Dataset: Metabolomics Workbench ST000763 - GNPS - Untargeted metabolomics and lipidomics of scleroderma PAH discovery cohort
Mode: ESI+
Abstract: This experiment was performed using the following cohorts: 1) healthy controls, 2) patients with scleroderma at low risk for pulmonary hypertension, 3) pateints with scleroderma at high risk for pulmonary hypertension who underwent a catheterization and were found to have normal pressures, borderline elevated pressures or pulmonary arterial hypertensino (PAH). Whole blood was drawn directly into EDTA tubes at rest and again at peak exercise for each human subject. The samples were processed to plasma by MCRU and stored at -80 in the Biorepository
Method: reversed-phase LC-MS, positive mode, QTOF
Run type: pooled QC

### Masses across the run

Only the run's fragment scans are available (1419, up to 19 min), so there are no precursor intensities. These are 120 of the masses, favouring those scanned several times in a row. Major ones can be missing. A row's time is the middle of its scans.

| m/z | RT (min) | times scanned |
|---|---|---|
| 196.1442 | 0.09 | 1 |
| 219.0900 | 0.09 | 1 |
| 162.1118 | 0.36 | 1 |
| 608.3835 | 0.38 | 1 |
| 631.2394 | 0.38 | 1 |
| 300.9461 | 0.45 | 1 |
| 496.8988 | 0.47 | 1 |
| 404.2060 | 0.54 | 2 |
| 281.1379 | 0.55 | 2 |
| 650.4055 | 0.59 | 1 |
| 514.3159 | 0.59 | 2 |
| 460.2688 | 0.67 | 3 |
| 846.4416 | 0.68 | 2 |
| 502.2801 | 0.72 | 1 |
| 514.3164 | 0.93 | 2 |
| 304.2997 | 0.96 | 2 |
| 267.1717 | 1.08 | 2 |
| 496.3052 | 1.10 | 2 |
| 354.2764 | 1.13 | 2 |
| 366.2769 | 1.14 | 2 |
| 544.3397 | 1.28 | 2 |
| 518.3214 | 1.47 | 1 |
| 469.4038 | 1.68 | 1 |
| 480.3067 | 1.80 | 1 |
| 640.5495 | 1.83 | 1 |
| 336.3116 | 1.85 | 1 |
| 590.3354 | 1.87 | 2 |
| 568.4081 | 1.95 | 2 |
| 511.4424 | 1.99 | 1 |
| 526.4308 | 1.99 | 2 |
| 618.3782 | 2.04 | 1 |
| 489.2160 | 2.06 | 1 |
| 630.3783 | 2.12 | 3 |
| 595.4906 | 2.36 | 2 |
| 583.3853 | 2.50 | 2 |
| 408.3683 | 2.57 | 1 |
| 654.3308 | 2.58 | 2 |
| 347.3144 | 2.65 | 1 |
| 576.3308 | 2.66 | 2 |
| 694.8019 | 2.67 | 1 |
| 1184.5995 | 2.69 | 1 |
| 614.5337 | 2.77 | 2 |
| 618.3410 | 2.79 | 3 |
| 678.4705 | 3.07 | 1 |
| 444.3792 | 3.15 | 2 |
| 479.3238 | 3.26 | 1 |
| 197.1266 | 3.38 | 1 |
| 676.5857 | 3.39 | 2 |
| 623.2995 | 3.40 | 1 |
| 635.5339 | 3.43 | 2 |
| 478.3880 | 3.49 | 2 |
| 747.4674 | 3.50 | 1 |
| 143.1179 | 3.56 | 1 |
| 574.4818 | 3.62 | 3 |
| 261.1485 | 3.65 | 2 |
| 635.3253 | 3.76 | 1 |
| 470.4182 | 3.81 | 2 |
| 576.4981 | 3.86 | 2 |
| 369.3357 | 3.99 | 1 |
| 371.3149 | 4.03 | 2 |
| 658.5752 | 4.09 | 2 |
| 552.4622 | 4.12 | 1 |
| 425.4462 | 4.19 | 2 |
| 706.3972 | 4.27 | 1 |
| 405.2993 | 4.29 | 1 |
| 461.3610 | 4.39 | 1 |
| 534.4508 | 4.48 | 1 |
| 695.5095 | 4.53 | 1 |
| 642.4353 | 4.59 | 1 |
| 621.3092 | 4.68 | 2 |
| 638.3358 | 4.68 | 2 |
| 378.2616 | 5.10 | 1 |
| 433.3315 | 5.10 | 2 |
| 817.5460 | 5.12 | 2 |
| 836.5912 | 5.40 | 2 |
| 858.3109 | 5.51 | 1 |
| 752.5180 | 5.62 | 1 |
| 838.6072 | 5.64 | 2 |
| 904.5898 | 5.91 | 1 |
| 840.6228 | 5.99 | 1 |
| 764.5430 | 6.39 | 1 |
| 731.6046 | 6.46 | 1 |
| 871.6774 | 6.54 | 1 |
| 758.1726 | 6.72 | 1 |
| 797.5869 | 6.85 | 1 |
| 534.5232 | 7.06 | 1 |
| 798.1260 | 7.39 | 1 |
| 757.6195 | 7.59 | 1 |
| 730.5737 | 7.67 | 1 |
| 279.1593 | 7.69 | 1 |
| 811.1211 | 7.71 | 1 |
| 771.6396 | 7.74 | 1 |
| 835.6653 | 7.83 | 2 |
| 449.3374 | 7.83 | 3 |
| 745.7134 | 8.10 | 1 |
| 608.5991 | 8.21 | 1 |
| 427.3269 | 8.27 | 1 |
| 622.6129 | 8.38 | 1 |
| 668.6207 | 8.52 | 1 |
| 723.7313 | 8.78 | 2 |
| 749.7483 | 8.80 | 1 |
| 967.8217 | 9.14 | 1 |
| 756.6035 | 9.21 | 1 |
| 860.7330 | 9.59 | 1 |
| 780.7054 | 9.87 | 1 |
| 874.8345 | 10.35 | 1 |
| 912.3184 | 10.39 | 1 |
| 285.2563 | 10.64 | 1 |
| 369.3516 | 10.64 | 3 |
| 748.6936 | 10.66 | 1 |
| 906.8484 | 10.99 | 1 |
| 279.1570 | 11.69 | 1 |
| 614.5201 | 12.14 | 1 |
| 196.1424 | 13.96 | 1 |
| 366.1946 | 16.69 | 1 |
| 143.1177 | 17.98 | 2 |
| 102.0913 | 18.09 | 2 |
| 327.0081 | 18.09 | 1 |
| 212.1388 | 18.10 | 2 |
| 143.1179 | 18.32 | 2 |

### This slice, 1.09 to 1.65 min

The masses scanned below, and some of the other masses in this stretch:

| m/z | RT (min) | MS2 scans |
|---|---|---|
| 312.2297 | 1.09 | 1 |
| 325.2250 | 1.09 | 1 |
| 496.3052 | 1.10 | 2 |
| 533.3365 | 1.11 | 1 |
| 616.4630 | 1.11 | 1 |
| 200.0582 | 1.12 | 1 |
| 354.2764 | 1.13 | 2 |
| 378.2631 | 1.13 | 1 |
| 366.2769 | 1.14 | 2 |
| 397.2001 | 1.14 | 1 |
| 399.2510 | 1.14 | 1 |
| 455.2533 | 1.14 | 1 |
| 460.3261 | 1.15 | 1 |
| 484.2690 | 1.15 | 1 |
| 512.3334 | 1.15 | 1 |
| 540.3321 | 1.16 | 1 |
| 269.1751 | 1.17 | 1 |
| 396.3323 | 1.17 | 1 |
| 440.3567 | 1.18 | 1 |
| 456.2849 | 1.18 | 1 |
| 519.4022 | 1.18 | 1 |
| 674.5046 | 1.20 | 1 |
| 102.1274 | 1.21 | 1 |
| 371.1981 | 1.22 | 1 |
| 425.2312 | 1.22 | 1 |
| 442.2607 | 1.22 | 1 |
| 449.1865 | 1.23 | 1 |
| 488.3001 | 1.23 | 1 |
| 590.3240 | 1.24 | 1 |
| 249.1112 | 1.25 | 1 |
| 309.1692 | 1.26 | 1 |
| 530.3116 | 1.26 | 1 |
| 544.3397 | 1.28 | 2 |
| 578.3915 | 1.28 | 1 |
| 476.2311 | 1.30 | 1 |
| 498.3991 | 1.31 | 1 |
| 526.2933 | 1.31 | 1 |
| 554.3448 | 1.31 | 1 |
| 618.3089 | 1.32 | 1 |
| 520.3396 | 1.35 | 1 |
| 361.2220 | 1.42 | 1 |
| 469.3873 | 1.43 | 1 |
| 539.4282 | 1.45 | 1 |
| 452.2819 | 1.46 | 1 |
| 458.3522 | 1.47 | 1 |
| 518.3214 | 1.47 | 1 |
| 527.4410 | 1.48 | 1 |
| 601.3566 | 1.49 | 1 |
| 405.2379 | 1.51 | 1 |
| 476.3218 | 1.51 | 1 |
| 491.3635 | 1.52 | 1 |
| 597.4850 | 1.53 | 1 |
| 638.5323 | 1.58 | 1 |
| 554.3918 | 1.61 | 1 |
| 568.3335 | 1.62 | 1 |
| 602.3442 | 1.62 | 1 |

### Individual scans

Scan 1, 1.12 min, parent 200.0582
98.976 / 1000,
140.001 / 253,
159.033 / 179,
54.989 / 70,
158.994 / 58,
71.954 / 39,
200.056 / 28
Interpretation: Probably not a sample metabolite as such: calcium adduct ion, CaC7H14NO3+.

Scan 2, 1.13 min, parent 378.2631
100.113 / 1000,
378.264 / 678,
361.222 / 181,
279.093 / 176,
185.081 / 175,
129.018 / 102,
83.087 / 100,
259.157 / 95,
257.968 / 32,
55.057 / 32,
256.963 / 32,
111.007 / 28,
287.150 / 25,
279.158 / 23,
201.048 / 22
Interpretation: C22H36NO4+; most likely C22H35NO4 as [M+H]+. No structure assigned. Likely class: Benzene and substituted derivatives. A better scan would help confirm this.
Peak formulas, by exact mass:
- 100.113 = C6H14N+
- 129.018 = C5H5O4+
- 185.081 = C9H13O4+ (loss of C13H23N)
- 378.264 = C22H36NO4+ precursor
Candidates for C22H35NO4 [M+H]+, with the chance of each:
- CCCCCCCCOC(=O)c1ccccc1C(=O)OCCN(CC)CC (0.14)
- not listed (0.86)

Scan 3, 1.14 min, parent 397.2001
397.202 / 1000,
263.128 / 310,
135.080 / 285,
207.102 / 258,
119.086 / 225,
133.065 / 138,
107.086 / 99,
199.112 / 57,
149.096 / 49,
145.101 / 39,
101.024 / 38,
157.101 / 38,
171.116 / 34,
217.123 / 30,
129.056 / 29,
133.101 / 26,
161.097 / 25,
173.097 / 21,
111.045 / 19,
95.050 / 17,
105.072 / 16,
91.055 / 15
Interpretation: Best ion formula, uncertain: C24H29O5+.
Peak formulas, by exact mass:
- 91.055 = C7H7+
- 95.050 = C6H7O+
- 101.024 = C4H5O3+
- 107.086 = C8H11+
- 111.045 = C6H7O2+
- 119.086 = C9H11+
- 133.065 = C9H9O+
- 133.101 = C10H13+
- 135.080 = C9H11O+
- 145.101 = C11H13+
- 149.096 = C10H13O+
- 157.101 = C12H13+
- 171.116 = C13H15+
- 199.112 = C14H15O+ (loss of C10H14O4)
- 207.102 = C12H15O3+ (loss of C12H14O2)
- 263.128 = C15H19O4+ (loss of C9H10O)
- 397.202 = C24H29O5+ precursor
Candidates for C24H30O6 [M+H-H2O]+, with the chance of each:
- Dimethyldibenzylidene sorbitol, Cc1ccc(C2OC3COC(c4ccc(C)c(C)c4)OC3C(C(O)CO)O2)cc1C (0.10)
- Cc1cc(C)cc(C2OC3COC(c4cc(C)cc(C)c4)OC3C(C(O)CO)O2)c1 (0.03)
- not listed (0.87)

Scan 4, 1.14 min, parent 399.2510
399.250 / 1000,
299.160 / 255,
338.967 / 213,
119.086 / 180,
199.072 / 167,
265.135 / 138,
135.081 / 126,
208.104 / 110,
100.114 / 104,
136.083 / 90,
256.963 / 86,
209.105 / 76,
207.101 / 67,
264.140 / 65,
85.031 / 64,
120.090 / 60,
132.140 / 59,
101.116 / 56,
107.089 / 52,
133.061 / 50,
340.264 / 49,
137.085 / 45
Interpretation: Best ion formula, uncertain: C18H40O7P+. A better scan would help confirm this.

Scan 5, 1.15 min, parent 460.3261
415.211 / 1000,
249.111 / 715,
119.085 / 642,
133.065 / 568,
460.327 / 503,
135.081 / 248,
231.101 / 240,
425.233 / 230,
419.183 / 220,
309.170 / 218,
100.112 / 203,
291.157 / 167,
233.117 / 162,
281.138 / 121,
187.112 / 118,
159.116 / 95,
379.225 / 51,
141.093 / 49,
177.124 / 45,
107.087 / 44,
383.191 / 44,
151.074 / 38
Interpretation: Low-mass fragments fit 159.116 C12H15+, 135.081 C9H11O+, 119.085 C9H11+, 100.112 C6H14N+.

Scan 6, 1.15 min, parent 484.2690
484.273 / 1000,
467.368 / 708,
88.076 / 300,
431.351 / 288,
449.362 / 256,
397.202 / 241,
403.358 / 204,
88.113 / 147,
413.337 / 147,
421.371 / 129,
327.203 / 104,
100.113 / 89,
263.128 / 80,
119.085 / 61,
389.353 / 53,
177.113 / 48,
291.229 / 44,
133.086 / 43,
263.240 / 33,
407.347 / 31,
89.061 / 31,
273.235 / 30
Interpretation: Low-mass fragments fit 119.085 C9H11+, 100.113 C6H14N+, 88.076 C4H10NO+.

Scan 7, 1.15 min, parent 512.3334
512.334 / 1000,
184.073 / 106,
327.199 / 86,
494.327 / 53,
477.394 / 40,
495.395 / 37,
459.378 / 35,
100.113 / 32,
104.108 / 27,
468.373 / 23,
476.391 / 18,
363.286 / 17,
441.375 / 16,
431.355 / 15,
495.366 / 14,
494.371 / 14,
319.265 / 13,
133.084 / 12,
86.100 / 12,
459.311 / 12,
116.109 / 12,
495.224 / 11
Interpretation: Best ion formula, uncertain: C24H51NO8P+.

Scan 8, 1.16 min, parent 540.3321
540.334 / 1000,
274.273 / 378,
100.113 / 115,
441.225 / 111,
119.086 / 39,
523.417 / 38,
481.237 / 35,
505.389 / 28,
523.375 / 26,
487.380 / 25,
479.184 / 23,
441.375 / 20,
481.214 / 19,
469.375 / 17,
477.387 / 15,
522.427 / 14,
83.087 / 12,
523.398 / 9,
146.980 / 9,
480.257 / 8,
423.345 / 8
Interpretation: Low-mass fragments fit 119.086 C9H11+, 100.113 C6H14N+. Ranked ion formulas (unconfirmed): C32H46NO6+, score 0.19.

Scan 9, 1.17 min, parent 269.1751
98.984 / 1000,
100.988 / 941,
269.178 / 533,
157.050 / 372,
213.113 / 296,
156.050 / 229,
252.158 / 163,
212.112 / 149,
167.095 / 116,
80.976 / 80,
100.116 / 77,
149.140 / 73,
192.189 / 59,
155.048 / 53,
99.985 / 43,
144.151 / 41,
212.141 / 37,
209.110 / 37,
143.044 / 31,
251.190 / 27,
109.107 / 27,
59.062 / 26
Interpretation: Neutral losses: C4H8 to 213.113. Low-mass fragments fit 149.140 C5H17N4O+.

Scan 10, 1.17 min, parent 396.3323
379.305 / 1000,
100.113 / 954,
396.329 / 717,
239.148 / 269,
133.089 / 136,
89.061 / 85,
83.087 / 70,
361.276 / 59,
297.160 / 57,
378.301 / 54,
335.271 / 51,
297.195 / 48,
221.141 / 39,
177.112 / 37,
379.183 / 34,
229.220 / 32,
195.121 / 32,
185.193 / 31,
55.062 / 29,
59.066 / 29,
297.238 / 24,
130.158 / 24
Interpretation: Best ion formula, uncertain: C20H46NO6+. Likely class: Organooxygen compounds. A better scan would help confirm this.
Peak formulas, by exact mass:
- 239.148 = C10H23O6+ (loss of C10H23N)
- 379.305 = C20H43O6+ (loss of NH3)
- 396.329 = C20H46NO6+ precursor

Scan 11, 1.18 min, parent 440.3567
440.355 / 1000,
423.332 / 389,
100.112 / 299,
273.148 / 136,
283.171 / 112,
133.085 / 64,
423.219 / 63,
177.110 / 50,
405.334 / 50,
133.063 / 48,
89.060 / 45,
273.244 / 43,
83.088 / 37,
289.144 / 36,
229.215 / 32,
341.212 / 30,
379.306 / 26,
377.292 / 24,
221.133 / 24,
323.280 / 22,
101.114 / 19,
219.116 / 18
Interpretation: Best ion formula, uncertain: C22H50NO7+. Likely class: Organooxygen compounds. A better scan would help confirm this.
Peak formulas, by exact mass:
- 89.060 = C4H9O2+
- 133.085 = C6H13O3+
- 229.215 = C14H29O2+
- 379.306 = C20H43O6+ (loss of C2H7NO)
- 423.332 = C22H47O7+ (loss of NH3)
- 440.355 = C22H50NO7+ precursor

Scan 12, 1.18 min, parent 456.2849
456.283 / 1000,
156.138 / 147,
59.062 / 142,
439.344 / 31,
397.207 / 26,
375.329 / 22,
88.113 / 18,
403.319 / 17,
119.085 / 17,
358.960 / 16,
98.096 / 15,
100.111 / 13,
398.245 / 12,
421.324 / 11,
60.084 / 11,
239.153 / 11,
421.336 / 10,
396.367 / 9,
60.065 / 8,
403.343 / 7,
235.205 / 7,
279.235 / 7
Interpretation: Low-mass fragments fit 119.085 C9H11+, 98.096 C6H12N+, 88.113 C5H14N+.

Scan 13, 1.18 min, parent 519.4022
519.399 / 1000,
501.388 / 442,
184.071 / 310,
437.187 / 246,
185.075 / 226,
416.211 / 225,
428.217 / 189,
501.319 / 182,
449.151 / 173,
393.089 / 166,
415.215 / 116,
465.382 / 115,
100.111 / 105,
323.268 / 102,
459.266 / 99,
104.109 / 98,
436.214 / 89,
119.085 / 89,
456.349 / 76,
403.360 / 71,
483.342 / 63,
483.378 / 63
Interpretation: Low-mass fragments fit 119.085 C9H11+, 100.111 C6H14N+.

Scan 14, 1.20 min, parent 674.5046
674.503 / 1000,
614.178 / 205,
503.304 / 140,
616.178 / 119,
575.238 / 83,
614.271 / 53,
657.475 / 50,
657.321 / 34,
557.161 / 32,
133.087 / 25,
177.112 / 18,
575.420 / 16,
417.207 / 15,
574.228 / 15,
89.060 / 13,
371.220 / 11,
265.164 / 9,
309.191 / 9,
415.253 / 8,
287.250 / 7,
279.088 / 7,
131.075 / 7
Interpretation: Best ion formula, uncertain: C33H72NO12+.

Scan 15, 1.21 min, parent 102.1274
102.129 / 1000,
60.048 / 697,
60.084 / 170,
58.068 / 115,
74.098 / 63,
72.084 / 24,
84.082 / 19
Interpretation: Best ion formula, uncertain: C6H16N+.

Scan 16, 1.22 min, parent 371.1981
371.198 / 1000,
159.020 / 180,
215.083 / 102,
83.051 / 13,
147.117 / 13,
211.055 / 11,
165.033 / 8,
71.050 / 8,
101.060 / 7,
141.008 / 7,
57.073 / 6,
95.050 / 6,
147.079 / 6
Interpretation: Reads as metal adduct ion.

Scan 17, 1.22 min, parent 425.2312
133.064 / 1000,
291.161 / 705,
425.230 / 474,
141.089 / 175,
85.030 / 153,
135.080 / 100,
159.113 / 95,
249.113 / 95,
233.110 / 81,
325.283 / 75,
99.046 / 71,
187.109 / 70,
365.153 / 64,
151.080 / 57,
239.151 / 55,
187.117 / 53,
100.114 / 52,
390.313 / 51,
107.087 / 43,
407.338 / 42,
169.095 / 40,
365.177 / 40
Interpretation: Best ion formula, uncertain: C26H33O5+. A better scan would help confirm this.

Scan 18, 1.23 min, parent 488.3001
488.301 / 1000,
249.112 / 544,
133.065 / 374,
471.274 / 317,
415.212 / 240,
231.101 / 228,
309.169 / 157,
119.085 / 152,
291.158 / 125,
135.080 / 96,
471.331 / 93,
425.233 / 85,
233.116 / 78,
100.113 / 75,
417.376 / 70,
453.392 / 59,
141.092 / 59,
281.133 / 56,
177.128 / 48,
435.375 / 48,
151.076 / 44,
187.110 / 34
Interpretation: Best ion formula, uncertain: C28H42NO6+.
Peak formulas, by exact mass:
- 119.085 = C9H11+
- 133.065 = C9H9O+
- 135.080 = C9H11O+
- 141.092 = C8H13O2+
- 177.128 = C12H17O+
- 231.101 = C14H15O3+
- 249.112 = C14H17O4+
- 291.158 = C17H23O4+ (loss of C11H19NO2)
- 309.169 = C17H25O5+ (loss of C11H17NO)
- 415.212 = C24H31O6+ (loss of C4H11N)
- 425.233 = C26H33O5+
- 471.274 = C28H39O6+ (loss of NH3)
- 488.301 = C28H42NO6+ precursor

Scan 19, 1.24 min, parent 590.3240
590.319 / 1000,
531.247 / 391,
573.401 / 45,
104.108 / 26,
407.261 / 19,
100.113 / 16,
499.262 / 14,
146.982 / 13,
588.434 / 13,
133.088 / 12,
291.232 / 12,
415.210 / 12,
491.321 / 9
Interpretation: Probably LPC 22:6, C30H50NO7P, as [M+Na]+.
Peak formulas, by exact mass:
- 531.247 = C27H41NaO7P+ (loss of C3H9N)
- 590.319 = C30H50NNaO7P+ precursor

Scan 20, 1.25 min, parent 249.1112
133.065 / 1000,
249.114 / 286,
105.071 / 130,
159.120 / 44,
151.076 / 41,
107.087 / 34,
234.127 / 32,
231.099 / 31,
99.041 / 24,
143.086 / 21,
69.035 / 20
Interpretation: Best ion formula, uncertain: C14H17O4+. A better scan would help confirm this.
Peak formulas, by exact mass:
- 133.065 = C9H9O+ (loss of C5H8O3)
- 249.114 = C14H17O4+ precursor

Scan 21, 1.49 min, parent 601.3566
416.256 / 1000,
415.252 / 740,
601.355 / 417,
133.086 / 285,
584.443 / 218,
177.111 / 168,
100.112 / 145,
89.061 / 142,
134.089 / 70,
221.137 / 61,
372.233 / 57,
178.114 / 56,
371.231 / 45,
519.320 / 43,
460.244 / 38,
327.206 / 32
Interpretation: Low-mass fragments fit 133.086 C6H13O3+, 100.112 C6H14N+. Commonly read as 133.086 (polyethylene glycol unit), though other structures fit.

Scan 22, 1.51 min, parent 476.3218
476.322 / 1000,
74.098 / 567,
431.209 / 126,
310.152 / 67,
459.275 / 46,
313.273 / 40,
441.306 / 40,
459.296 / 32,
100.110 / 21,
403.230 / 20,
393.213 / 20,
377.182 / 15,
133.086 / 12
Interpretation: Best ion formula, uncertain: C24H46NO8+. The call may need more than this one scan.

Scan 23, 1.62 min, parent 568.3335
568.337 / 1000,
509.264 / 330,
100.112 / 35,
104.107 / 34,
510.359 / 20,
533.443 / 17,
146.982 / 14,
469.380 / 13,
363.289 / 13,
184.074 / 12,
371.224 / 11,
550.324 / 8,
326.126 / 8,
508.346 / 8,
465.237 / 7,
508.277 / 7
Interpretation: C28H52NNaO7P+; most likely C28H52NO7P as [M+Na]+. No structure assigned. Likely class: Glycerophospholipids.
Peak formulas, by exact mass:
- 100.112 = C6H14N+
- 104.107 = C5H14NO+
- 146.982 = C2H5NaO4P+
- 509.264 = C25H43NaO7P+ (loss of C3H9N)
- 568.337 = C28H52NNaO7P+ precursor

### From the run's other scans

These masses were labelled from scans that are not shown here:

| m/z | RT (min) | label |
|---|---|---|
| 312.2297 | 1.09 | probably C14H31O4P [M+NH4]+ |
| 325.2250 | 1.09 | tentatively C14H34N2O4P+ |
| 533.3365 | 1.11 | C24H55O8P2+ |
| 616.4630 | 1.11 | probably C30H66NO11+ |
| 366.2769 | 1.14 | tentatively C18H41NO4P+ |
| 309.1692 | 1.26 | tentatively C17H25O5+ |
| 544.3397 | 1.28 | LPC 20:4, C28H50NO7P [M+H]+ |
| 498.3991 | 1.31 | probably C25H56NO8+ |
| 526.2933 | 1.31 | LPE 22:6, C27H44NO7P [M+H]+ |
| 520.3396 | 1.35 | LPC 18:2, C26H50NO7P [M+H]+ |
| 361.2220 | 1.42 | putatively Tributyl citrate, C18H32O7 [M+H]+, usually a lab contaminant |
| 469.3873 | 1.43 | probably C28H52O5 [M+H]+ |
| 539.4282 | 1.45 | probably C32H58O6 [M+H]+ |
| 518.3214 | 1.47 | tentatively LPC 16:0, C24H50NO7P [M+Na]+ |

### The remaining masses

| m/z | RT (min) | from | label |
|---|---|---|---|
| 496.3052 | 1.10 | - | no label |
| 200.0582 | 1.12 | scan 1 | probably a calcium adduct ion |
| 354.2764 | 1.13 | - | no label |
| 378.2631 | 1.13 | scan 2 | probably C22H35NO4 [M+H]+ |
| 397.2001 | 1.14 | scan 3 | tentatively C24H29O5+ |
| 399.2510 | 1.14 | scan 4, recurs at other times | tentatively C18H40O7P+ (perhaps background, or a peak's tail) |
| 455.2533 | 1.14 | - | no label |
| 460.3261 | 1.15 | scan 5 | no label |
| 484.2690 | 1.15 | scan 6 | no label |
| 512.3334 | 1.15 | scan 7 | tentatively C24H51NO8P+ |
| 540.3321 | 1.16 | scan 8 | no label |
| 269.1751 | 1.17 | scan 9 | no label |
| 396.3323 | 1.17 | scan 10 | tentatively C20H46NO6+ |
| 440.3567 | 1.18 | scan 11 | tentatively C22H50NO7+ |
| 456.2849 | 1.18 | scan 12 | no label |
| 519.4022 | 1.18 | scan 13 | no label |
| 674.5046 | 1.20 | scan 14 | tentatively C33H72NO12+ |
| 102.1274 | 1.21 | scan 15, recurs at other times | tentatively C6H16N+ (perhaps background, or a peak's tail) |
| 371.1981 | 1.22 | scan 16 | probably a metal adduct ion |
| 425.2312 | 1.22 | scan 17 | tentatively C26H33O5+ |
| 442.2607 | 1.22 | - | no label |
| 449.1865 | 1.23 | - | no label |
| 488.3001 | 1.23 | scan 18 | tentatively C28H42NO6+ |
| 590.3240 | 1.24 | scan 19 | likely LPC 22:6, C30H50NO7P [M+Na]+ |
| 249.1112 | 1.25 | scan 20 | tentatively C14H17O4+ |
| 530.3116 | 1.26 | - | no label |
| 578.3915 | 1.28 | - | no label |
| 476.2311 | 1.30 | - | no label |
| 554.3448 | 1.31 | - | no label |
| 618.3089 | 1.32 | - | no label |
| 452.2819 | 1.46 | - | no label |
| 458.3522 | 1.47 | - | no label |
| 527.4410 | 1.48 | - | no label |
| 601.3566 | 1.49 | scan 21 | no label |
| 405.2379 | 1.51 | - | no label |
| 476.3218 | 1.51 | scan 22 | tentatively C24H46NO8+ |
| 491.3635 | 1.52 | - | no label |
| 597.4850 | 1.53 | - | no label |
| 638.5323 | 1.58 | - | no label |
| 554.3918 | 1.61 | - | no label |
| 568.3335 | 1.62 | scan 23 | probably C28H52NO7P [M+Na]+ |
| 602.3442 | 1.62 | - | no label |